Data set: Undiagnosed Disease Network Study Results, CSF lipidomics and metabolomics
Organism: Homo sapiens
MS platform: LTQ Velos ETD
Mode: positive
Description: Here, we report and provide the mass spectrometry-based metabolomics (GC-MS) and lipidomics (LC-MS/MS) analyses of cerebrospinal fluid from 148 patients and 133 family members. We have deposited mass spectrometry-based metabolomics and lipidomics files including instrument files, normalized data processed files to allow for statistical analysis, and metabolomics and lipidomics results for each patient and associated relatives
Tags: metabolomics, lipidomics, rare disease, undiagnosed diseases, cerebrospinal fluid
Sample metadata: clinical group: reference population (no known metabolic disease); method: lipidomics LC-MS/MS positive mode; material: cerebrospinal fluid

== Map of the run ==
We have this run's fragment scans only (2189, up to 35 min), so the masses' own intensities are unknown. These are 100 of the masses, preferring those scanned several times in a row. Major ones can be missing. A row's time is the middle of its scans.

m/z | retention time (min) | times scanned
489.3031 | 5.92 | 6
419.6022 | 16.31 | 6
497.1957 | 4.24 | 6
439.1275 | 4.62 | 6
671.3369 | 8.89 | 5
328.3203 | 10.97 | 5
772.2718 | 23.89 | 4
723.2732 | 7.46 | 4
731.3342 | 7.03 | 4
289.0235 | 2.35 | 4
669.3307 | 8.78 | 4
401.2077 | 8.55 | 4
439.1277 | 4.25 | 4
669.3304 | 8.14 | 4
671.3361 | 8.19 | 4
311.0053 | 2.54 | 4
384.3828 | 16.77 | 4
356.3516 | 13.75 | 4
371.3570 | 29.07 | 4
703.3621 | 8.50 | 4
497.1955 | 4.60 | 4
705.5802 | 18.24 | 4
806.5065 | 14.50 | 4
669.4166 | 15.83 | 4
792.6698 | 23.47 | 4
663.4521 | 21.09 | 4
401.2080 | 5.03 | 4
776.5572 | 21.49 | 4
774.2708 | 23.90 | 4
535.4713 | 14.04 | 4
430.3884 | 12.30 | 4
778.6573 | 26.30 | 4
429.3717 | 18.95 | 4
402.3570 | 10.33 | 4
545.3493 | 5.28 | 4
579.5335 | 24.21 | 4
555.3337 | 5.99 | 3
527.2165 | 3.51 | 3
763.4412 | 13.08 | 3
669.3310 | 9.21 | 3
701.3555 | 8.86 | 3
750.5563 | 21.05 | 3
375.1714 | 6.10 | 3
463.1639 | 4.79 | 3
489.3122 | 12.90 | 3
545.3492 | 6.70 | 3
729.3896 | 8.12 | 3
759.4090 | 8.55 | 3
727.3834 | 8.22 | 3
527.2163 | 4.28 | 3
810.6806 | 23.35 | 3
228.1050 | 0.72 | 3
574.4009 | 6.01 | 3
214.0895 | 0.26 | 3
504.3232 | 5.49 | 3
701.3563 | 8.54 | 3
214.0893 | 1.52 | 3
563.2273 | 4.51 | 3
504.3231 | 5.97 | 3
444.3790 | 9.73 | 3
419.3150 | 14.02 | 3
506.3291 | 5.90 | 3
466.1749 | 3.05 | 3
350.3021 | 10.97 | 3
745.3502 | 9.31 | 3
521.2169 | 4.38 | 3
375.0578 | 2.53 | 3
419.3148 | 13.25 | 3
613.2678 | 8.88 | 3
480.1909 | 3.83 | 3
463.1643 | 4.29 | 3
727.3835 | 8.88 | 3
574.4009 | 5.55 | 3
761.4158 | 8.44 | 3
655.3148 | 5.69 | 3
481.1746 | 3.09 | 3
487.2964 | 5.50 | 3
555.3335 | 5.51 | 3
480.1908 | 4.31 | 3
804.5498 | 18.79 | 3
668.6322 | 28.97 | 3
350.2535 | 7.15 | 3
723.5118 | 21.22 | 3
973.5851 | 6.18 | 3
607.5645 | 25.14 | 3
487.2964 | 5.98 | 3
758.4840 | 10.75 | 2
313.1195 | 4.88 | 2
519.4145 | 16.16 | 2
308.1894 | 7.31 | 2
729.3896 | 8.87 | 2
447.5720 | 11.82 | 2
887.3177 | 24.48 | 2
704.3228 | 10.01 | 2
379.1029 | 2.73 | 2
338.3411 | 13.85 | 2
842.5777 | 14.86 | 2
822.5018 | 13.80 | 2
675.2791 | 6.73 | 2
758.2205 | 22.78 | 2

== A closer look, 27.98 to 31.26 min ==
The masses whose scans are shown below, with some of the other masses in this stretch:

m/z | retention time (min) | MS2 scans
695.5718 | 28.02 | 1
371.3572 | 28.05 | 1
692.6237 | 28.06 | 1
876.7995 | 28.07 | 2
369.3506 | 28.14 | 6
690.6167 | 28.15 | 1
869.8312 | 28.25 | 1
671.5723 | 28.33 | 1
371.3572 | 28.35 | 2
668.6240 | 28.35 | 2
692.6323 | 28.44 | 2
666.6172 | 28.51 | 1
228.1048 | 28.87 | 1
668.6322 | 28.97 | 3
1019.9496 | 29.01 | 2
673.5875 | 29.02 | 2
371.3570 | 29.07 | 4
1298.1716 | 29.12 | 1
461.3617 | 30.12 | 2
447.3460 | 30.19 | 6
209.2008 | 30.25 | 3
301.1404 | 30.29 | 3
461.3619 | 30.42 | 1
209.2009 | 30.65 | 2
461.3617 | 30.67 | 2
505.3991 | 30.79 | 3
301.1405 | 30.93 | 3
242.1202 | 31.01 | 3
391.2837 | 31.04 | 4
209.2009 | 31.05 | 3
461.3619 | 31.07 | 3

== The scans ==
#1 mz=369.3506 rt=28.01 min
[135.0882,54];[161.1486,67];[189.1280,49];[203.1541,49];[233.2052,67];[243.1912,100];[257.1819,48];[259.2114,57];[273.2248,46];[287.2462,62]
Tentative composition C27H45+. This scan alone may not settle the call. Some main peaks are unassigned, so the spectrum may be mixed.

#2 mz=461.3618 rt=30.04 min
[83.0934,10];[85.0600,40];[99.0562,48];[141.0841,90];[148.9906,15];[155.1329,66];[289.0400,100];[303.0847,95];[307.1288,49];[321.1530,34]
Tentative composition C29H49O4+. Another ion of the same compound would help confirm this. Some main peaks are unassigned, so the spectrum may be mixed.

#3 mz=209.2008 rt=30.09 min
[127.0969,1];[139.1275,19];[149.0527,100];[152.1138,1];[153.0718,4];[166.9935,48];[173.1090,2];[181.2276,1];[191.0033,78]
Likely siloxane background ion. This scan alone may not settle the call. Confidence 0.93.

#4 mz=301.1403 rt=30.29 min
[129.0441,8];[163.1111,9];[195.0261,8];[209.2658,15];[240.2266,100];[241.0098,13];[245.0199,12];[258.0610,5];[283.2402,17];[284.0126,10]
Tentative composition C16H22NaO4+. Another ion of the same compound would help confirm this.

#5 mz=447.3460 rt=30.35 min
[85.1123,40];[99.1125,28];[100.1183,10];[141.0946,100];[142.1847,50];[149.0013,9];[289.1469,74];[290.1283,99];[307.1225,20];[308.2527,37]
Tentative composition C28H47O4+. This scan alone may not settle the call. Some main peaks are unassigned, so the spectrum may be mixed.

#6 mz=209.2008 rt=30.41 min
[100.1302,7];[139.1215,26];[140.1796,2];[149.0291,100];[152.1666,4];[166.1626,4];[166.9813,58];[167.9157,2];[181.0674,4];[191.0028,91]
The ion is C13H25N2+. This scan alone may not settle the call. Some main peaks are unassigned, so the spectrum may be mixed.

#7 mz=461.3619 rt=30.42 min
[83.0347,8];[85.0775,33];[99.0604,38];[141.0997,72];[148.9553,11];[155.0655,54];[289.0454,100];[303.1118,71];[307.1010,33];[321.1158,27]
Tentative composition C29H49O4+. Another ion of the same compound would help confirm this. Some main peaks are unassigned, so the spectrum may be mixed.

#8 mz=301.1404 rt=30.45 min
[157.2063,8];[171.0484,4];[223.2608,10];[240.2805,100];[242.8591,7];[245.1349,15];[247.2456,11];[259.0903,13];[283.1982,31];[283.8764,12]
The ion is C16H22NaO4+. Another ion of the same compound would help confirm this.

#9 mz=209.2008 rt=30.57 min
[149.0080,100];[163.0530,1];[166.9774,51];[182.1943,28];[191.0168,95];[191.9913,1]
The ion is C13H25N2+. This scan alone may not settle the call. Some main peaks are unassigned, so the spectrum may be mixed.

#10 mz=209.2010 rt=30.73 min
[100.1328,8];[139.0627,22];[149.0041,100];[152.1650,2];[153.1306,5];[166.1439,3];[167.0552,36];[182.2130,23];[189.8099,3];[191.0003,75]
The ion is C13H25N2+. This scan alone may not settle the call. Some main peaks are unassigned, so the spectrum may be mixed.

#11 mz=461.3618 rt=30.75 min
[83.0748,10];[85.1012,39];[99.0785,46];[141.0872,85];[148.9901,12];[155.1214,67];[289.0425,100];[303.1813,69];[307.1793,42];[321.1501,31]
Tentative composition C29H49O4+. Another ion of the same compound would help confirm this. Some main peaks are unassigned, so the spectrum may be mixed.

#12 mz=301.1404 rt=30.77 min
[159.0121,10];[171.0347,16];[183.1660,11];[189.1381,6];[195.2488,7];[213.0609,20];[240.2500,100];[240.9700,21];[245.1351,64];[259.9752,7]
The ion is C16H22NaO4+. Another ion of the same compound would help confirm this.

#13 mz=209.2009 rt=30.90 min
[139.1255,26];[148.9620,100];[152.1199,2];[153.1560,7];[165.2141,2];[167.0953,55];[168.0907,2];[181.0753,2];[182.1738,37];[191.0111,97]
The ion is C13H25N2+. This scan alone may not settle the call. Some main peaks are unassigned, so the spectrum may be mixed.

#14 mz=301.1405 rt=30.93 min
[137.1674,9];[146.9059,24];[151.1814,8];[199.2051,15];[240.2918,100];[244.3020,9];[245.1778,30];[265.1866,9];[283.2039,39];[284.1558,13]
The ion is C16H22NaO4+. Another ion of the same compound would help confirm this.

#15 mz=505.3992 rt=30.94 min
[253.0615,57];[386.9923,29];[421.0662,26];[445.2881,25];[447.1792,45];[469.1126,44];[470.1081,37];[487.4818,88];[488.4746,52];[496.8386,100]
Tentative composition C30H53N2O4+. This scan alone may not settle the call. Some main peaks are unassigned, so the spectrum may be mixed.

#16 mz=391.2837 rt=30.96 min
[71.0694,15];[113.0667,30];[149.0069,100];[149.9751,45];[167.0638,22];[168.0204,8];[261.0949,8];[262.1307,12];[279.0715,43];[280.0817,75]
Tentative composition C24H39O4+. This scan alone may not settle the call. Some main peaks are unassigned, so the spectrum may be mixed.

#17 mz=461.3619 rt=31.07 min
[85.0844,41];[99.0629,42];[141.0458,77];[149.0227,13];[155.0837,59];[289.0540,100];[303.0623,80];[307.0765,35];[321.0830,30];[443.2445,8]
Tentative composition C29H49O4+. Another ion of the same compound would help confirm this. Some main peaks are unassigned, so the spectrum may be mixed.

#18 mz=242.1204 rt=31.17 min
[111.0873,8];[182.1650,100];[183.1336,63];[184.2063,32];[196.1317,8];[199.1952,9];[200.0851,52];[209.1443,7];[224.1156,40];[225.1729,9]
Tentative composition C12H20NO2S+. This scan alone may not settle the call. Some main peaks are unassigned, so the spectrum may be mixed.

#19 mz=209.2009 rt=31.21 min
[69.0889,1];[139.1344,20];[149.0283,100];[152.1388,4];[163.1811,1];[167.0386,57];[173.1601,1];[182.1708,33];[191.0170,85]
Tentative composition C13H25N2+. This scan alone may not settle the call. Some main peaks are unassigned, so the spectrum may be mixed.

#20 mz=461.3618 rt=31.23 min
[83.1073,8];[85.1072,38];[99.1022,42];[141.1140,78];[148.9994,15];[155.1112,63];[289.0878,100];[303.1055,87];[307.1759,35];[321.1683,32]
Tentative composition C29H49O4+. Another ion of the same compound would help confirm this. Some main peaks are unassigned, so the spectrum may be mixed.

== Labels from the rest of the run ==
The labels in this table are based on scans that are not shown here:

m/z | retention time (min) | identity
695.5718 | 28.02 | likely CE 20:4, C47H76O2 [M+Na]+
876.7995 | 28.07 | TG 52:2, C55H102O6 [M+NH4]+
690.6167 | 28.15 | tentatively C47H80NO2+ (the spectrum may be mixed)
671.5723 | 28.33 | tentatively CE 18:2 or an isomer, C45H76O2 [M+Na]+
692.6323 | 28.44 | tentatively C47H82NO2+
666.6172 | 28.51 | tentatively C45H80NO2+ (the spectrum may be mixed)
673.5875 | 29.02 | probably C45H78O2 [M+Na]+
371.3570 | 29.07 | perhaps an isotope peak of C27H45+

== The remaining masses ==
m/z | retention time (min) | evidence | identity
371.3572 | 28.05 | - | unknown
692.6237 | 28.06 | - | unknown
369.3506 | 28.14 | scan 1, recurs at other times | tentatively C27H45+ (the spectrum may be mixed) (perhaps background, or a peak's tail)
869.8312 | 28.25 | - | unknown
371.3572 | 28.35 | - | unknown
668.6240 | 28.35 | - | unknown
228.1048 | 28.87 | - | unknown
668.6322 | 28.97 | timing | probably [M+NH4]+ of the molecule that gives 673.5875 (C45H78O2)
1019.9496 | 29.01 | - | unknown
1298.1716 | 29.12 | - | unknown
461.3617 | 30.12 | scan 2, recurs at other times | tentatively C29H49O4+ (the spectrum may be mixed) (perhaps background, or a peak's tail)
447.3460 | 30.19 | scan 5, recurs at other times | tentatively C28H47O4+ (the spectrum may be mixed) (perhaps background, or a peak's tail)
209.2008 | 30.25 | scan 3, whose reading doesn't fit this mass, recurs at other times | unknown (perhaps background, or a peak's tail)
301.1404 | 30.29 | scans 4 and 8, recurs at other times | tentatively C16H22NaO4+ (perhaps background, or a peak's tail)
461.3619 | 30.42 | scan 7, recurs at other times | tentatively C29H49O4+ (the spectrum may be mixed) (perhaps background, or a peak's tail)
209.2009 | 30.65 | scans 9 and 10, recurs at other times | probably C13H25N2+ (the spectrum may be mixed) (perhaps background, or a peak's tail)
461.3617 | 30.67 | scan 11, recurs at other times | tentatively C29H49O4+ (the spectrum may be mixed) (perhaps background, or a peak's tail)
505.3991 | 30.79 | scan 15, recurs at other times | tentatively C30H53N2O4+ (the spectrum may be mixed) (perhaps background, or a peak's tail)
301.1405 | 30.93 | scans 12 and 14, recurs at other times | probably C16H22NaO4+ (perhaps background, or a peak's tail)
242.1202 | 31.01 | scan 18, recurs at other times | tentatively C12H20NO2S+ (the spectrum may be mixed) (perhaps background, or a peak's tail)
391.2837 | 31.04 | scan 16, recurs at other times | tentatively C24H39O4+ (the spectrum may be mixed) (perhaps background, or a peak's tail)
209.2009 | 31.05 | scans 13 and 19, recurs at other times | probably C13H25N2+ (the spectrum may be mixed) (perhaps background, or a peak's tail)
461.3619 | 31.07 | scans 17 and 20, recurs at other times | tentatively C29H49O4+ (the spectrum may be mixed) (perhaps background, or a peak's tail)

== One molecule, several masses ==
- At 29.02 min, 2 masses probably come from one molecule, C45H78O2: 673.5875 [M+Na]+ and 668.6322 [M+NH4]+.